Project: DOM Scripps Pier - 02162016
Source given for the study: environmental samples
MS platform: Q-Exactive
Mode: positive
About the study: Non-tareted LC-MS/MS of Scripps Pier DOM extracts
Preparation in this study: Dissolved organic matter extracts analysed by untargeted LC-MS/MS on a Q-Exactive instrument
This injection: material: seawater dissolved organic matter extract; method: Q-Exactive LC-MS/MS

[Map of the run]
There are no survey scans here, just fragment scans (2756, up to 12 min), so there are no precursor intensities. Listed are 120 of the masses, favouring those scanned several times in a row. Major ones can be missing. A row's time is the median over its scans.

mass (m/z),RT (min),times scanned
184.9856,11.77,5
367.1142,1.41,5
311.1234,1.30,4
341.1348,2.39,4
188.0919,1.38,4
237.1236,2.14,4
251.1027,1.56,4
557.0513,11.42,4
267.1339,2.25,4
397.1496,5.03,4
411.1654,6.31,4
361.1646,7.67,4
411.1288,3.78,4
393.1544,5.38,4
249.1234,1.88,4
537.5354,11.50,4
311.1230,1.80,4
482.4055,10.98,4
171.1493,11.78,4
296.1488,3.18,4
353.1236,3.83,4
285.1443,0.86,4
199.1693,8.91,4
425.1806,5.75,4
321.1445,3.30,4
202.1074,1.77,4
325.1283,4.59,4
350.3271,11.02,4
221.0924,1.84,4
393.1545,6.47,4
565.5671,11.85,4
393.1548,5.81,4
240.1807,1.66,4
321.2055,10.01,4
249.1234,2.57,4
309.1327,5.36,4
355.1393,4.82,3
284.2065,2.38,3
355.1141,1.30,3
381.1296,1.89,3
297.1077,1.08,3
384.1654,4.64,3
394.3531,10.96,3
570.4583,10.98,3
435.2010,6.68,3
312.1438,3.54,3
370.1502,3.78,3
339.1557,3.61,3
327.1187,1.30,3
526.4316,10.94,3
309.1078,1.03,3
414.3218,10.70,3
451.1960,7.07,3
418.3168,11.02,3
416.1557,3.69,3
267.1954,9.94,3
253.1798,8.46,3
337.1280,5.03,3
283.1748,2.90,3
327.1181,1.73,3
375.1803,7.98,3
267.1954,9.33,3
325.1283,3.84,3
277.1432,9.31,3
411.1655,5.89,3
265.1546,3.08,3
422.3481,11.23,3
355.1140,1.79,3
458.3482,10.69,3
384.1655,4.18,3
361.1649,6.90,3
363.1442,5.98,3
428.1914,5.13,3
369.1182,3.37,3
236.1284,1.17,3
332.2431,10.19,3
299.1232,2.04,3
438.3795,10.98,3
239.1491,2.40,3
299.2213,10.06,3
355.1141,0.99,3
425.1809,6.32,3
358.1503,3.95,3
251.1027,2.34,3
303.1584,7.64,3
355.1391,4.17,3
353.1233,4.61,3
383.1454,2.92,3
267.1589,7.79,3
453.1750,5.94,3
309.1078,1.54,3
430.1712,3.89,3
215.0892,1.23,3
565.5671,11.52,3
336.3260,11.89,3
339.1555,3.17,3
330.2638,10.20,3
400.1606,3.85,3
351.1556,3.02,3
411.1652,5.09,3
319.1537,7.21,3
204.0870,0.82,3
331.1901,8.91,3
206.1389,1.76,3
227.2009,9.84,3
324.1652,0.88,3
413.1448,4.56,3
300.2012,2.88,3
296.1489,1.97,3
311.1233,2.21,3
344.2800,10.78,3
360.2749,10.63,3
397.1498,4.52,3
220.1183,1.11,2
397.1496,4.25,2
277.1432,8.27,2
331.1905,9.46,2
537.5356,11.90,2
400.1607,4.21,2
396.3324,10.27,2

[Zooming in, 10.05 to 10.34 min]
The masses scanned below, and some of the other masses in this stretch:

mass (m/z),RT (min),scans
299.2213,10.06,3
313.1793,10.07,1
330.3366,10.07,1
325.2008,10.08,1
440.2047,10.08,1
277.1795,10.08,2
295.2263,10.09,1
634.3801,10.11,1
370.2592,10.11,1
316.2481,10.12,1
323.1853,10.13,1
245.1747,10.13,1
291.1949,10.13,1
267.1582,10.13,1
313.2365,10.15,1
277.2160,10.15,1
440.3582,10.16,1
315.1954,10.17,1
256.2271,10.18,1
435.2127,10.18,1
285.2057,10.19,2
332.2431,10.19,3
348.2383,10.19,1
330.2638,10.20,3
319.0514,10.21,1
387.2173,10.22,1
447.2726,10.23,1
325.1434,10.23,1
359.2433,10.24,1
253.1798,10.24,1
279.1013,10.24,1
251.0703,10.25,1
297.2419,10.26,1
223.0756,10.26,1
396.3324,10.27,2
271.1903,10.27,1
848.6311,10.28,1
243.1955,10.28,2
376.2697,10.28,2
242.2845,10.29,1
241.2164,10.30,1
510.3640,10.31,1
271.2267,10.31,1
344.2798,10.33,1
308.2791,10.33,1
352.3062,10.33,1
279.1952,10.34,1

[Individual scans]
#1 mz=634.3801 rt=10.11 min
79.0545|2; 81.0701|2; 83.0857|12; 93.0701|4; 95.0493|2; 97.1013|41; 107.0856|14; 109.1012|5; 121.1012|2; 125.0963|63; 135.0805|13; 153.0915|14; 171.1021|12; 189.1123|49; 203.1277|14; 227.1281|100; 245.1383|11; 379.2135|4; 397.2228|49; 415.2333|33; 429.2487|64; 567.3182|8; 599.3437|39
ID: Likely formula C31H52O12 ([M+NH4]+, ion C31H56NO12+). Estimated probability 0.99.
Fragment ions:
83.0857 = C6H11+
93.0701 = C7H9+
97.1013 = C7H13+
107.0856 = C8H11+
109.1012 = C8H13+
125.0963 = C8H13O+
135.0805 = C9H11O+
153.0915 = C9H13O2+
171.1021 = C9H15O3+
189.1123 = C9H17O4+
203.1277 = C10H19O4+
227.1281 = C12H19O4+
245.1383 = C12H21O5+
397.2228 = C21H33O7+
415.2333 = C21H35O8+
429.2487 = C22H37O8+
567.3182 = C30H47O10+
599.3437 = C31H51O11+ (loss of H2O + NH3)

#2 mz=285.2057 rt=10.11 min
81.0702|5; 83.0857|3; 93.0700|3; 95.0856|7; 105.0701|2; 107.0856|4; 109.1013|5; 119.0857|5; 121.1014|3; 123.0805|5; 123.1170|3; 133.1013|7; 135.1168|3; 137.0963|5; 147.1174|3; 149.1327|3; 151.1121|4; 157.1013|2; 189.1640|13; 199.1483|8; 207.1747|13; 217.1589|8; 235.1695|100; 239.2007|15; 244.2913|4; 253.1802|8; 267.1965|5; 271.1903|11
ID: Composition C16H29O4+; not identified further. Possibly formed in the source. Estimated probability 1.00.
Fragment ions:
81.0702 = C6H9+
95.0856 = C7H11+
109.1013 = C8H13+
119.0857 = C9H11+
123.0805 = C8H11O+
133.1013 = C10H13+
137.0963 = C9H13O+
189.1640 = C14H21+
199.1483 = C15H19+
207.1747 = C14H23O+ (loss of C2H6O3)
217.1589 = C15H21O+
235.1695 = C15H23O2+
239.2007 = C15H27O2+ (loss of CH2O2)
253.1802 = C15H25O3+ (loss of CH4O)
267.1965 = C16H27O3+ (loss of H2O)
271.1903 = C15H27O4+ (loss of CH2)

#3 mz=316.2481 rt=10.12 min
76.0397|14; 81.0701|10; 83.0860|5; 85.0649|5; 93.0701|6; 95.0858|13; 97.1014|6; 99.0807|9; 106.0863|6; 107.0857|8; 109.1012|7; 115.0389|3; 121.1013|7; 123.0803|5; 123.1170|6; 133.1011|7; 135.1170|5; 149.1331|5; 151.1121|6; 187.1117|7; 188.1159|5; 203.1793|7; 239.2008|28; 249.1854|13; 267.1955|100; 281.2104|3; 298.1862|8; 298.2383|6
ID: Composition C17H34NO4+; not identified further. Estimated probability 1.00.
Fragment ions:
81.0701 = C6H9+
83.0860 = C6H11+
85.0649 = C5H9O+
93.0701 = C7H9+
95.0858 = C7H11+
97.1014 = C7H13+
99.0807 = C6H11O+
107.0857 = C8H11+
109.1012 = C8H13+
121.1013 = C9H13+
123.0803 = C8H11O+
123.1170 = C9H15+
133.1011 = C10H13+
135.1170 = C10H15+
149.1331 = C11H17+
151.1121 = C10H15O+
203.1793 = C15H23+
239.2008 = C15H27O2+ (loss of C2H7NO2)
249.1854 = C16H25O2+
267.1955 = C16H27O3+
298.2383 = C17H32NO3+ (loss of H2O)

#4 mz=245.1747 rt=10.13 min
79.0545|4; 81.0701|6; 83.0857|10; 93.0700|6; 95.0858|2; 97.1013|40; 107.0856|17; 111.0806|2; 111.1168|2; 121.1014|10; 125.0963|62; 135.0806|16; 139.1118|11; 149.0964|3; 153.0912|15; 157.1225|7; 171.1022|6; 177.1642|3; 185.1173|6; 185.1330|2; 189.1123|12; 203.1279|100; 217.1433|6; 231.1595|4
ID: Likely formula C13H24O4 ([M+H]+, ion C13H25O4+). Estimated probability 0.97.
Fragment ions:
79.0545 = C6H7+
81.0701 = C6H9+
83.0857 = C6H11+
93.0700 = C7H9+
97.1013 = C7H13+
107.0856 = C8H11+
121.1014 = C9H13+
125.0963 = C8H13O+
139.1118 = C9H15O+
157.1225 = C9H17O2+ (loss of C4H8O2)
171.1022 = C9H15O3+ (loss of C4H10O)
185.1173 = C10H17O3+ (loss of C3H8O)
189.1123 = C9H17O4+ (loss of C4H8)
203.1279 = C10H19O4+ (loss of C3H6)
217.1433 = C11H21O4+ (loss of C2H4)
231.1595 = C12H23O4+ (loss of CH2)

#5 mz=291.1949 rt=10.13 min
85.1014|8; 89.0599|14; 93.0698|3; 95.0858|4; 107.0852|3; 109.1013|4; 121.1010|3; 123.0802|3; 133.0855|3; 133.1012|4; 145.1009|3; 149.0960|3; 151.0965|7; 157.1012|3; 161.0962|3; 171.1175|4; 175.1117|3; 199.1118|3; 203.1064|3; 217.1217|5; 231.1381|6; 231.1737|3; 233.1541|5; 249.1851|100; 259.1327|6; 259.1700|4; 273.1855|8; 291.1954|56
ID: Composition C18H27O3+; not identified further. Estimated probability 1.00.
Fragment ions:
85.1014 = C6H13+
95.0858 = C7H11+
217.1217 = C14H17O2+ (loss of C4H10O)
231.1381 = C15H19O2+ (loss of C3H8O)
233.1541 = C15H21O2+ (loss of C3H6O)
249.1851 = C16H25O2+ (loss of C2H2O)
259.1700 = C17H23O2+ (loss of CH4O)
273.1855 = C18H25O2+ (loss of H2O)
291.1954 = C18H27O3+ (precursor)

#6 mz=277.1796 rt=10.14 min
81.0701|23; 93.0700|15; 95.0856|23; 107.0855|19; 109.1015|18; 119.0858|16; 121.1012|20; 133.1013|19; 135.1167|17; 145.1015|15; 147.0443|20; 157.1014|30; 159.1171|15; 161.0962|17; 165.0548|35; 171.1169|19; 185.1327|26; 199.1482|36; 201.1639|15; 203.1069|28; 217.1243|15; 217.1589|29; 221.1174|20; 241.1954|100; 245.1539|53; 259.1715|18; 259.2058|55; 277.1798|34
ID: Tentative composition C17H25O3+. Estimated probability 0.89.
Fragment ions:
81.0701 = C6H9+
93.0700 = C7H9+
95.0856 = C7H11+
107.0855 = C8H11+
109.1015 = C8H13+
119.0858 = C9H11+
121.1012 = C9H13+
133.1013 = C10H13+
135.1167 = C10H15+
145.1015 = C11H13+
147.0443 = C9H7O2+
157.1014 = C12H13+
159.1171 = C12H15+
161.0962 = C11H13O+
165.0548 = C9H9O3+
171.1169 = C13H15+
185.1327 = C14H17+ (loss of C3H8O3)
199.1482 = C15H19+ (loss of C2H6O3)
201.1639 = C15H21+ (loss of C2H4O3)
203.1069 = C13H15O2+ (loss of C4H10O)
217.1589 = C15H21O+ (loss of C2H4O2)
221.1174 = C13H17O3+ (loss of C4H8)
245.1539 = C16H21O2+ (loss of CH4O)
277.1798 = C17H25O3+ (precursor)
Ranked candidates for C17H24O3 [M+H]+:
C=C1CCC=C(C)C(=O)C(OC(C)=O)C2C1CC2(C)C 20%
C=C1CC(OC(C)=O)C2C3C(=O)CC(C)C12CC3(C)C 5%
CC(=O)OC1OC=CC12CC1C=C(C)CCC1C2(C)C 4%
none of these 71%

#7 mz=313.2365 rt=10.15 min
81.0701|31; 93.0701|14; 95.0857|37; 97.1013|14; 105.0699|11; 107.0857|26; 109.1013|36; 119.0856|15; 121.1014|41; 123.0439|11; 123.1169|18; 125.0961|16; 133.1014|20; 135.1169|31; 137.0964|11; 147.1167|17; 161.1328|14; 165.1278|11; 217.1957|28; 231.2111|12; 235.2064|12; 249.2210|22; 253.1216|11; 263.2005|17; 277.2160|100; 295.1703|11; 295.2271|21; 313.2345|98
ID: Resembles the [M+H-H2O]+ spectrum of FA 18:2;O3 (m/z 311.2217); the precursor differs by +H2. (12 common, 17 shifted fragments) That gives C18H33O4+. The scaffold is a hypothesis.
Fragment ions:
81.0701 = C6H9+
93.0701 = C7H9+
95.0857 = C7H11+
97.1013 = C7H13+
105.0699 = C8H9+
107.0857 = C8H11+
109.1013 = C8H13+
119.0856 = C9H11+
121.1014 = C9H13+
123.1169 = C9H15+
125.0961 = C8H13O+
133.1014 = C10H13+
135.1169 = C10H15+
137.0964 = C9H13O+
147.1167 = C11H15+
161.1328 = C12H17+
165.1278 = C11H17O+
231.2111 = C17H27+
277.2160 = C18H29O2+ (loss of 2 H2O)
295.2271 = C18H31O3+ (loss of H2O)
313.2345 = C18H33O4+ (precursor)

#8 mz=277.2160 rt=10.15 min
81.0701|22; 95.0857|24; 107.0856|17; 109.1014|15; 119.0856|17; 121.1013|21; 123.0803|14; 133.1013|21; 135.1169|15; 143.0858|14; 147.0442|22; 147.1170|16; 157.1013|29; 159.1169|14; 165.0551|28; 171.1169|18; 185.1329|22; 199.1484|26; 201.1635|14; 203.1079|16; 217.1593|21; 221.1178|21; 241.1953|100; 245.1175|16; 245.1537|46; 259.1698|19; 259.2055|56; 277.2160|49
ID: Composition C18H29O2+; not identified further. Estimated probability 1.00.
Fragment ions:
81.0701 = C6H9+
95.0857 = C7H11+
107.0856 = C8H11+
109.1014 = C8H13+
119.0856 = C9H11+
121.1013 = C9H13+
123.0803 = C8H11O+
133.1013 = C10H13+
135.1169 = C10H15+
143.0858 = C11H11+
147.1170 = C11H15+
159.1169 = C12H15+
199.1484 = C15H19+
201.1635 = C15H21+ (loss of C3H8O2)
217.1593 = C15H21O+ (loss of C3H8O)
241.1953 = C18H25+ (loss of 2 H2O)
259.2055 = C18H27O+ (loss of H2O)
277.2160 = C18H29O2+ (precursor)
Ranked candidates for C18H28O2 [M+H]+:
Bolandiol, CC12CCC3C4CCC(O)C=C4CCC3C1CCC2O 23%
19 norandrosterone, CC12CCC3C4CCC(O)CC4CCC3C1CCC2=O 11%
17beta-hydroxy-5beta-estran-3-one, CC12CCC3C4CCC(=O)CC4CCC3C1CCC2O 9%
CC12CC3CCC4CC(O)CCC4C3CC1CCC2=O 7%
none of these 50%

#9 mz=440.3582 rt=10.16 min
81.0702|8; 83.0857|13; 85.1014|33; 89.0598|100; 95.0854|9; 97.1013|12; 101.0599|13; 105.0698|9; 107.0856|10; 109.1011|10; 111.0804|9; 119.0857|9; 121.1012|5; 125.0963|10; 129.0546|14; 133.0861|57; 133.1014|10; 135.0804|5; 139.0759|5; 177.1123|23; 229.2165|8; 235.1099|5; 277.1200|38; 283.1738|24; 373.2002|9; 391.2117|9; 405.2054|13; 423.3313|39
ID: [M+NH4]+ of C22H46O7; a weak lead is CCCCCCCCCCOCCOCCOCCOCCOCCOCCO or something close to it. Estimated probability 0.51. Likely class: Organooxygen compounds.
Fragment ions:
81.0702 = C6H9+
83.0857 = C6H11+
85.1014 = C6H13+
89.0598 = C4H9O2+
95.0854 = C7H11+
97.1013 = C7H13+
101.0599 = C5H9O2+
105.0698 = C8H9+
107.0856 = C8H11+
109.1011 = C8H13+
111.0804 = C7H11O+
119.0857 = C9H11+
121.1012 = C9H13+
125.0963 = C8H13O+
129.0546 = C6H9O3+
133.0861 = C6H13O3+
133.1014 = C10H13+
135.0804 = C9H11O+
139.0759 = C8H11O2+
177.1123 = C8H17O4+
229.2165 = C14H29O2+
423.3313 = C22H47O7+ (loss of NH3)
Ranked candidates for C22H46O7 [M+NH4]+:
CCCCCCCCCCOCCOCCOCCOCCOCCOCCO 44%
CC(C)CCCCCCCOCCOCCOCCOCCOCCOCCO 5%
none of these 51%

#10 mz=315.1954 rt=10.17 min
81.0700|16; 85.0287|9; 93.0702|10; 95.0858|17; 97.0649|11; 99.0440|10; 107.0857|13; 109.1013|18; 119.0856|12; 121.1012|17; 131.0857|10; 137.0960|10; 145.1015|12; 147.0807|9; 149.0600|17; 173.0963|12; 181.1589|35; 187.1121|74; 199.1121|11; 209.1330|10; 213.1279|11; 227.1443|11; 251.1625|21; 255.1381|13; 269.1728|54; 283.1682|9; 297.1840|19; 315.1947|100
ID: Composition C20H27O3+; not identified further. Estimated probability 0.99.
Fragment ions:
81.0700 = C6H9+
85.0287 = C4H5O2+
93.0702 = C7H9+
95.0858 = C7H11+
97.0649 = C6H9O+
99.0440 = C5H7O2+
107.0857 = C8H11+
109.1013 = C8H13+
119.0856 = C9H11+
121.1012 = C9H13+
131.0857 = C10H11+
137.0960 = C9H13O+
145.1015 = C11H13+
147.0807 = C10H11O+
149.0600 = C9H9O2+
173.0963 = C12H13O+
181.1589 = C12H21O+
187.1121 = C13H15O+
199.1121 = C14H15O+
209.1330 = C16H17+
213.1279 = C15H17O+
227.1443 = C16H19O+ (loss of C4H8O2)
255.1381 = C17H19O2+ (loss of C3H8O)
315.1947 = C20H27O3+ (precursor)

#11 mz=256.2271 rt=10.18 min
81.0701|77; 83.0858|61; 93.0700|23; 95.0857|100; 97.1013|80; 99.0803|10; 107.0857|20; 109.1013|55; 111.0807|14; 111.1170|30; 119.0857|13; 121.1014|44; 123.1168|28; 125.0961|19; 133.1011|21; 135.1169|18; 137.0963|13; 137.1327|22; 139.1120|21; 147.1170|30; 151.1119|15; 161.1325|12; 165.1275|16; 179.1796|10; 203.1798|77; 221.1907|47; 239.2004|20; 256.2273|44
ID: Composition C15H30NO2+; not identified further. Estimated probability 0.99.
Fragment ions:
81.0701 = C6H9+
83.0858 = C6H11+
93.0700 = C7H9+
95.0857 = C7H11+
97.1013 = C7H13+
99.0803 = C6H11O+
107.0857 = C8H11+
109.1013 = C8H13+
111.0807 = C7H11O+
111.1170 = C8H15+
119.0857 = C9H11+
121.1014 = C9H13+
123.1168 = C9H15+
125.0961 = C8H13O+
133.1011 = C10H13+
135.1169 = C10H15+
137.0963 = C9H13O+
137.1327 = C10H17+
139.1120 = C9H15O+
161.1325 = C12H17+
179.1796 = C13H23+ (loss of C2H7NO2)
203.1798 = C15H23+ (loss of 2 H2O + NH3)
221.1907 = C15H25O+ (loss of H2O + NH3)
239.2004 = C15H27O2+ (loss of NH3)
256.2273 = C15H30NO2+ (precursor)

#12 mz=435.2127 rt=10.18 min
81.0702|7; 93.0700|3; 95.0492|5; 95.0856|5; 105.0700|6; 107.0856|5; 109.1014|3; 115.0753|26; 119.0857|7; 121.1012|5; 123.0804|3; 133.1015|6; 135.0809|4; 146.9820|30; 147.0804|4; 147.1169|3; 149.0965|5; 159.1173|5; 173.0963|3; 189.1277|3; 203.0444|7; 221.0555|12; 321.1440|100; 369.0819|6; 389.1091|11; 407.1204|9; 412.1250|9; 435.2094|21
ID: Likely formula C18H37O8P ([M+Na]+, ion C18H37NaO8P+). Estimated probability 0.90.
Fragment ions:
81.0702 = C6H9+
95.0492 = C6H7O+
95.0856 = C7H11+
105.0700 = C8H9+
107.0856 = C8H11+
115.0753 = C6H11O2+
119.0857 = C9H11+
121.1012 = C9H13+
133.1015 = C10H13+
135.0809 = C9H11O+
146.9820 = C2H5NaO4P+
147.0804 = C10H11O+
149.0965 = C10H13O+
159.1173 = C12H15+
203.0444 = C6H13NaO4P+
221.0555 = C6H15NaO5P+
321.1440 = C12H27NaO6P+
435.2094 = C18H37NaO8P+ (precursor)
Ranked candidates for C18H37O8P [M+Na]+:
bis(2-butoxyethyl) 2-(4-oxobutoxy)ethyl phosphate, CCCCOCCOP(=O)(OCCOCCCC)OCCOCCCC=O 11%
CCCCOCCOP(=O)(OCCOCCCC)OCCOC(=O)CCC (in silico) 8%
CCCCOCCOP(=O)(OCCOCCCC)OCCOC(=O)C(C)C (in silico) 3%
none of these 78%

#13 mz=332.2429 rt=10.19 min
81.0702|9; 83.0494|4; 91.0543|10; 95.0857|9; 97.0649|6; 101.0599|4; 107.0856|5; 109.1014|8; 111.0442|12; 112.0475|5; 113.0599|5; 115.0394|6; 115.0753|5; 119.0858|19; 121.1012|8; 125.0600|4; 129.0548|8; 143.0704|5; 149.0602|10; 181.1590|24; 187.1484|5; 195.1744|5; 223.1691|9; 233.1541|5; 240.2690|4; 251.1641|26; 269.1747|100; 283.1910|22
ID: Likely formula C17H30O5 ([M+NH4]+, ion C17H34NO5+). Estimated probability 0.93.
Fragment ions:
81.0702 = C6H9+
83.0494 = C5H7O+
91.0543 = C7H7+
95.0857 = C7H11+
97.0649 = C6H9O+
101.0599 = C5H9O2+
107.0856 = C8H11+
109.1014 = C8H13+
111.0442 = C6H7O2+
113.0599 = C6H9O2+
115.0394 = C5H7O3+
115.0753 = C6H11O2+
119.0858 = C9H11+
121.1012 = C9H13+
125.0600 = C7H9O2+
129.0548 = C6H9O3+
143.0704 = C7H11O3+
149.0602 = C9H9O2+
181.1590 = C12H21O+
187.1484 = C14H19+
195.1744 = C13H23O+
223.1691 = C14H23O2+
233.1541 = C15H21O2+
251.1641 = C15H23O3+
269.1747 = C15H25O4+
283.1910 = C16H27O4+

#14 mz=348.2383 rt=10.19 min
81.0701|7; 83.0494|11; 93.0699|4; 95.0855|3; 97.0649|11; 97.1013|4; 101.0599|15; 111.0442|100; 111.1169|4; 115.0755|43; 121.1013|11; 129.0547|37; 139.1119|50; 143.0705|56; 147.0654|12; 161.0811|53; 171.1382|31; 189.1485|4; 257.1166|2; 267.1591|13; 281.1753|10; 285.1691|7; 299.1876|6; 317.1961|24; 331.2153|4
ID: Composition C17H34NO6+; not identified further. Estimated probability 1.00. Likely class: Fatty Acyls.
Fragment ions:
81.0701 = C6H9+
83.0494 = C5H7O+
97.0649 = C6H9O+
97.1013 = C7H13+
101.0599 = C5H9O2+
111.0442 = C6H7O2+
111.1169 = C8H15+
115.0755 = C6H11O2+
121.1013 = C9H13+
129.0547 = C6H9O3+
139.1119 = C9H15O+
143.0705 = C7H11O3+
147.0654 = C6H11O4+
161.0811 = C7H13O4+
171.1382 = C10H19O2+
267.1591 = C15H23O4+
281.1753 = C16H25O4+
285.1691 = C15H25O5+
317.1961 = C16H29O6+ (loss of CH5N)

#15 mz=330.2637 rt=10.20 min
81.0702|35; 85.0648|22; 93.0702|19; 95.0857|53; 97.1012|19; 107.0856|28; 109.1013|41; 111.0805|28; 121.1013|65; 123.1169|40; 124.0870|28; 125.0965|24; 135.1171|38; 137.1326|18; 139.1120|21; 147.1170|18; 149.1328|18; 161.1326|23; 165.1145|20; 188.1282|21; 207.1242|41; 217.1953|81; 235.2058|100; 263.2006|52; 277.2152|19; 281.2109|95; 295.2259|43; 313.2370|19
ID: Composition C18H36NO4+; not identified further. Estimated probability 1.00.
Fragment ions:
81.0702 = C6H9+
85.0648 = C5H9O+
93.0702 = C7H9+
95.0857 = C7H11+
97.1012 = C7H13+
107.0856 = C8H11+
109.1013 = C8H13+
111.0805 = C7H11O+
121.1013 = C9H13+
123.1169 = C9H15+
125.0965 = C8H13O+
135.1171 = C10H15+
137.1326 = C10H17+
139.1120 = C9H15O+
147.1170 = C11H15+
149.1328 = C11H17+
161.1326 = C12H17+
165.1145 = C10H15NO+•
188.1282 = C9H18NO3+
217.1953 = C16H25+
235.2058 = C16H27O+
263.2006 = C17H27O2+
281.2109 = C17H29O3+
295.2259 = C18H31O3+ (loss of H2O + NH3)
313.2370 = C18H33O4+ (loss of NH3)

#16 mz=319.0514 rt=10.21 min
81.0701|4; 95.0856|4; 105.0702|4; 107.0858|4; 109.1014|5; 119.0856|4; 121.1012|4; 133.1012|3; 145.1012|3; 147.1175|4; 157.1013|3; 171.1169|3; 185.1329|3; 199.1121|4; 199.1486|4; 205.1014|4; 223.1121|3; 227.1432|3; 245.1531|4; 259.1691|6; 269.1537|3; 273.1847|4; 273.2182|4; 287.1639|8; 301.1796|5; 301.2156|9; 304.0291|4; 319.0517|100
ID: By mass alone: 109.1014 C8H13+, 107.0858 C8H11+, 105.0702 C8H9+, 95.0856 C7H11+, 81.0701 C6H9+.

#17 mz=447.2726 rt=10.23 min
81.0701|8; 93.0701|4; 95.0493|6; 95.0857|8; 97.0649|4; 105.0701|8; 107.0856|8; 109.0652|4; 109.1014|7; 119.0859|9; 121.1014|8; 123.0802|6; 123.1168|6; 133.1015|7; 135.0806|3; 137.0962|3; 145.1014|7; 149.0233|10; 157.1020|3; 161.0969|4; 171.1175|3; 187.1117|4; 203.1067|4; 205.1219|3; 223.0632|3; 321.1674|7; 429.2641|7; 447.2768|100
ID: Ion C26H39O6+; neutral C26H38O6, RDBE 8; structure open.
Fragment ions:
81.0701 = C6H9+
93.0701 = C7H9+
95.0493 = C6H7O+
95.0857 = C7H11+
97.0649 = C6H9O+
105.0701 = C8H9+
107.0856 = C8H11+
109.0652 = C7H9O+
109.1014 = C8H13+
119.0859 = C9H11+
121.1014 = C9H13+
123.0802 = C8H11O+
123.1168 = C9H15+
133.1015 = C10H13+
135.0806 = C9H11O+
137.0962 = C9H13O+
145.1014 = C11H13+
149.0233 = C8H5O3+
157.1020 = C12H13+
161.0969 = C11H13O+
171.1175 = C13H15+
187.1117 = C13H15O+
203.1067 = C13H15O2+
205.1219 = C13H17O2+
429.2641 = C26H37O5+ (loss of H2O)
447.2768 = C26H39O6+ (precursor)

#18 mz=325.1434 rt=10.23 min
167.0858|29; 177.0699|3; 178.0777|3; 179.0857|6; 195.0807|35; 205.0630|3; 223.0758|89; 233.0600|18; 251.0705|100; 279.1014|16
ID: Composition C20H21O4+; not identified further. Estimated probability 1.00.
Fragment ions:
167.0858 = C13H11+
179.0857 = C14H11+
195.0807 = C14H11O+
223.0758 = C15H11O2+
251.0705 = C16H11O3+ (loss of C4H10O)
279.1014 = C18H15O3+ (loss of C2H6O)

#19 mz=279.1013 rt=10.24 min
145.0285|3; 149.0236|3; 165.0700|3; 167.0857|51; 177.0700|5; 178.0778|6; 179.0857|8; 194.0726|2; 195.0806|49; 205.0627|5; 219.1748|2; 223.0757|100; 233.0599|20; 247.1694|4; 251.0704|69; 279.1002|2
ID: Likely formula C18H14O3 ([M+H]+, ion C18H15O3+). Estimated probability 0.95.
Fragment ions:
167.0857 = C13H11+
177.0700 = C14H9+
179.0857 = C14H11+
195.0806 = C14H11O+ (loss of C4H4O2)
223.0757 = C15H11O2+ (loss of C3H4O)
233.0599 = C16H9O2+ (loss of C2H6O)
251.0704 = C16H11O3+ (loss of C2H4)
279.1002 = C18H15O3+ (precursor)
Ranked candidates for C18H14O3 [M+H]+:
2-ethoxy-3-phenylnaphthalene-1,4-dione, CCOC1=C(c2ccccc2)C(=O)c2ccccc2C1=O 34%
2-ethoxy-6-phenylnaphthalene-1,4-dione, CCOC1=CC(=O)c2cc(-c3ccccc3)ccc2C1=O 12%
2-(4-ethoxyphenyl)naphthalene-1,4-dione, CCOc1ccc(C2=CC(=O)c3ccccc3C2=O)cc1 5%
2-ethoxy-5-phenylnaphthalene-1,4-dione, CCOC1=CC(=O)c2c(cccc2-c2ccccc2)C1=O 3%
none of these 46%

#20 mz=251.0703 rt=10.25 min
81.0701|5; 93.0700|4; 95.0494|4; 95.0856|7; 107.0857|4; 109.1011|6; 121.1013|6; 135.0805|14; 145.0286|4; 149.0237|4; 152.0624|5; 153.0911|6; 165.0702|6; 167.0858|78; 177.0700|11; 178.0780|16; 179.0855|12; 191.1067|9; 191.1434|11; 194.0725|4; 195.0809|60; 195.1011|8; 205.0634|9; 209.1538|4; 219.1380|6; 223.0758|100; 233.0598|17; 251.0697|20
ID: Composition C16H11O3+; not identified further. Estimated probability 1.00.
Fragment ions:
145.0286 = C9H5O2+
149.0237 = C8H5O3+
165.0702 = C13H9+ (loss of C3H2O3)
167.0858 = C13H11+ (loss of C3O3)
177.0700 = C14H9+ (loss of C2H2O3)
178.0780 = C14H10+•
179.0855 = C14H11+ (loss of C2O3)
195.0809 = C14H11O+ (loss of C2O2)
223.0758 = C15H11O2+ (loss of CO)
233.0598 = C16H9O2+ (loss of H2O)
251.0697 = C16H11O3+ (precursor)

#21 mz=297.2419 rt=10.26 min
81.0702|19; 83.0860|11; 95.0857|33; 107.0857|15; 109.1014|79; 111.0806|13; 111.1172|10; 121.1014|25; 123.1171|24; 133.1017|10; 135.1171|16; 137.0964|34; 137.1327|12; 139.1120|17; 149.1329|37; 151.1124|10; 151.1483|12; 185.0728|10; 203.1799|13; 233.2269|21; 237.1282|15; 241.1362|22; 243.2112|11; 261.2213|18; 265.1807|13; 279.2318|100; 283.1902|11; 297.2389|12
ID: Composition C18H33O3+; not identified further. Estimated probability 1.00.
Fragment ions:
81.0702 = C6H9+
83.0860 = C6H11+
95.0857 = C7H11+
107.0857 = C8H11+
109.1014 = C8H13+
111.0806 = C7H11O+
111.1172 = C8H15+
121.1014 = C9H13+
123.1171 = C9H15+
133.1017 = C10H13+
135.1171 = C10H15+
137.0964 = C9H13O+
137.1327 = C10H17+
139.1120 = C9H15O+
149.1329 = C11H17+
151.1124 = C10H15O+
151.1483 = C11H19+
203.1799 = C15H23+
233.2269 = C17H29+ (loss of CH2O2 + H2O)
243.2112 = C18H27+ (loss of 3 H2O)
261.2213 = C18H29O+ (loss of 2 H2O)
279.2318 = C18H31O2+ (loss of H2O)

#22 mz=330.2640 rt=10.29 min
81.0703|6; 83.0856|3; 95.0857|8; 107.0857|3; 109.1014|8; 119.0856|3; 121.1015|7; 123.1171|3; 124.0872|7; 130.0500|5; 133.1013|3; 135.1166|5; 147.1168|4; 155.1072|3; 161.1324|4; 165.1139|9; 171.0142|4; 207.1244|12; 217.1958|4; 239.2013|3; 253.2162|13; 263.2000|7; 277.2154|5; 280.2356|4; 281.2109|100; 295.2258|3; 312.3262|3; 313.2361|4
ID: Likely formula C18H32O4 ([M+NH4]+, ion C18H36NO4+). Estimated probability 0.96.
Fragment ions:
81.0703 = C6H9+
95.0857 = C7H11+
109.1014 = C8H13+
121.1015 = C9H13+
135.1166 = C10H15+
161.1324 = C12H17+
253.2162 = C16H29O2+ (loss of C2H7NO2)
263.2000 = C17H27O2+
281.2109 = C17H29O3+

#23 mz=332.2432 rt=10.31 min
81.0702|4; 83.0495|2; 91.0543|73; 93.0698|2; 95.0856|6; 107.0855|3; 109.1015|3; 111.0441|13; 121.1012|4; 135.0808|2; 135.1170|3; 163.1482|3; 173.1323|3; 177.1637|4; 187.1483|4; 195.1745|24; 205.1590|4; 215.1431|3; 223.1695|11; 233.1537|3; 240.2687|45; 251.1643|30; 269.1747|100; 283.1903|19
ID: Composition C17H34NO5+; not identified further. Estimated probability 0.98.
Fragment ions:
91.0543 = C7H7+
95.0856 = C7H11+
111.0441 = C6H7O2+
177.1637 = C13H21+
195.1745 = C13H23O+
223.1695 = C14H23O2+
251.1643 = C15H23O3+
269.1747 = C15H25O4+
283.1903 = C16H27O4+

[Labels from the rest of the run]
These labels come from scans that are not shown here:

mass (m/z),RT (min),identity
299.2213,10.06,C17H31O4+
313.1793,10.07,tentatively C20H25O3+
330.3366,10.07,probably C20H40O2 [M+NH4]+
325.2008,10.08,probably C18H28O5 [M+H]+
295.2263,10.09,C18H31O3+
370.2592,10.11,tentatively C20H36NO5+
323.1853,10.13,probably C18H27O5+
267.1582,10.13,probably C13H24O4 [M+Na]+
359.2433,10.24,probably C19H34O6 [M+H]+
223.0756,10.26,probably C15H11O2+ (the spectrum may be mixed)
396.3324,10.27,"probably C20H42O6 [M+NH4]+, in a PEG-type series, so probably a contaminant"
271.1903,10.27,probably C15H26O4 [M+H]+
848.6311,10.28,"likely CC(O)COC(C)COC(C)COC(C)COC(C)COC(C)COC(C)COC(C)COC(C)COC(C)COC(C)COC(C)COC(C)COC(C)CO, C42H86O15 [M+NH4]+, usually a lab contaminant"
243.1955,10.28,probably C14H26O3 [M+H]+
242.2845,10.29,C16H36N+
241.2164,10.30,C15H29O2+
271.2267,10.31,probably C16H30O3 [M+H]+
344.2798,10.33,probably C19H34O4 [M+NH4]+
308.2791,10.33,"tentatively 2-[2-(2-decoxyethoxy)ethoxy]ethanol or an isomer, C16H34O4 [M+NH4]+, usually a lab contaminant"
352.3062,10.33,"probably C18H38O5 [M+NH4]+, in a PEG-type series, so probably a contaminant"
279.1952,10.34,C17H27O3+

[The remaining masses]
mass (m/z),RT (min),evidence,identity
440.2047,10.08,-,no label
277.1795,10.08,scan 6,tentatively C17H25O3+
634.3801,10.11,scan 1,probably C31H52O12 [M+NH4]+
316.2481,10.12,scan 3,C17H34NO4+
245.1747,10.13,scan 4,probably C13H24O4 [M+H]+
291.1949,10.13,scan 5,C18H27O3+
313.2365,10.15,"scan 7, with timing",probably [M+H]+ of the molecule that gives 330.2638 (C18H32O4)
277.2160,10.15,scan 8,C18H29O2+
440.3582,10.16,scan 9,"tentatively CCCCCCCCCCOCCOCCOCCOCCOCCOCCO or an isomer, C22H46O7 [M+NH4]+, usually a lab contaminant"
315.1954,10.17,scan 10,C20H27O3+
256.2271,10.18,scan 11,C15H30NO2+
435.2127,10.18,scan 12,probably C18H37O8P [M+Na]+
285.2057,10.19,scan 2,C16H29O4+
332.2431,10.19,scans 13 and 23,probably C17H30O5 [M+NH4]+
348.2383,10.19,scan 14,C17H34NO6+
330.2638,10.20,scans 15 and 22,probably C18H32O4 [M+NH4]+
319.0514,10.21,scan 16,no label
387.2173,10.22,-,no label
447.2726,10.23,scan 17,C26H39O6+
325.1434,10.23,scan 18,C20H21O4+
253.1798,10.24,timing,probably [M+H-H2O]+ of the molecule that gives 271.1903 (C15H26O4)
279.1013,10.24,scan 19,probably C18H14O3 [M+H]+
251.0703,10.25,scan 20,C16H11O3+
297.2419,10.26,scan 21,C18H33O3+
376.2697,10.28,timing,probably [M+NH4]+ of the molecule that gives 359.2433 (C19H34O6)
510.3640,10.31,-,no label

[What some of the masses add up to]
- At 10.20 min, 2 masses probably come from one molecule, C18H32O4: 330.2638 [M+NH4]+ and 313.2365 [M+H]+.
- At 10.24 min, 2 masses probably come from one molecule, C19H34O6: 359.2433 [M+H]+ and 376.2697 [M+NH4]+.
- At 10.27 min, 2 masses probably come from one molecule, C15H26O4: 271.1903 [M+H]+ and 253.1798 [M+H-H2O]+.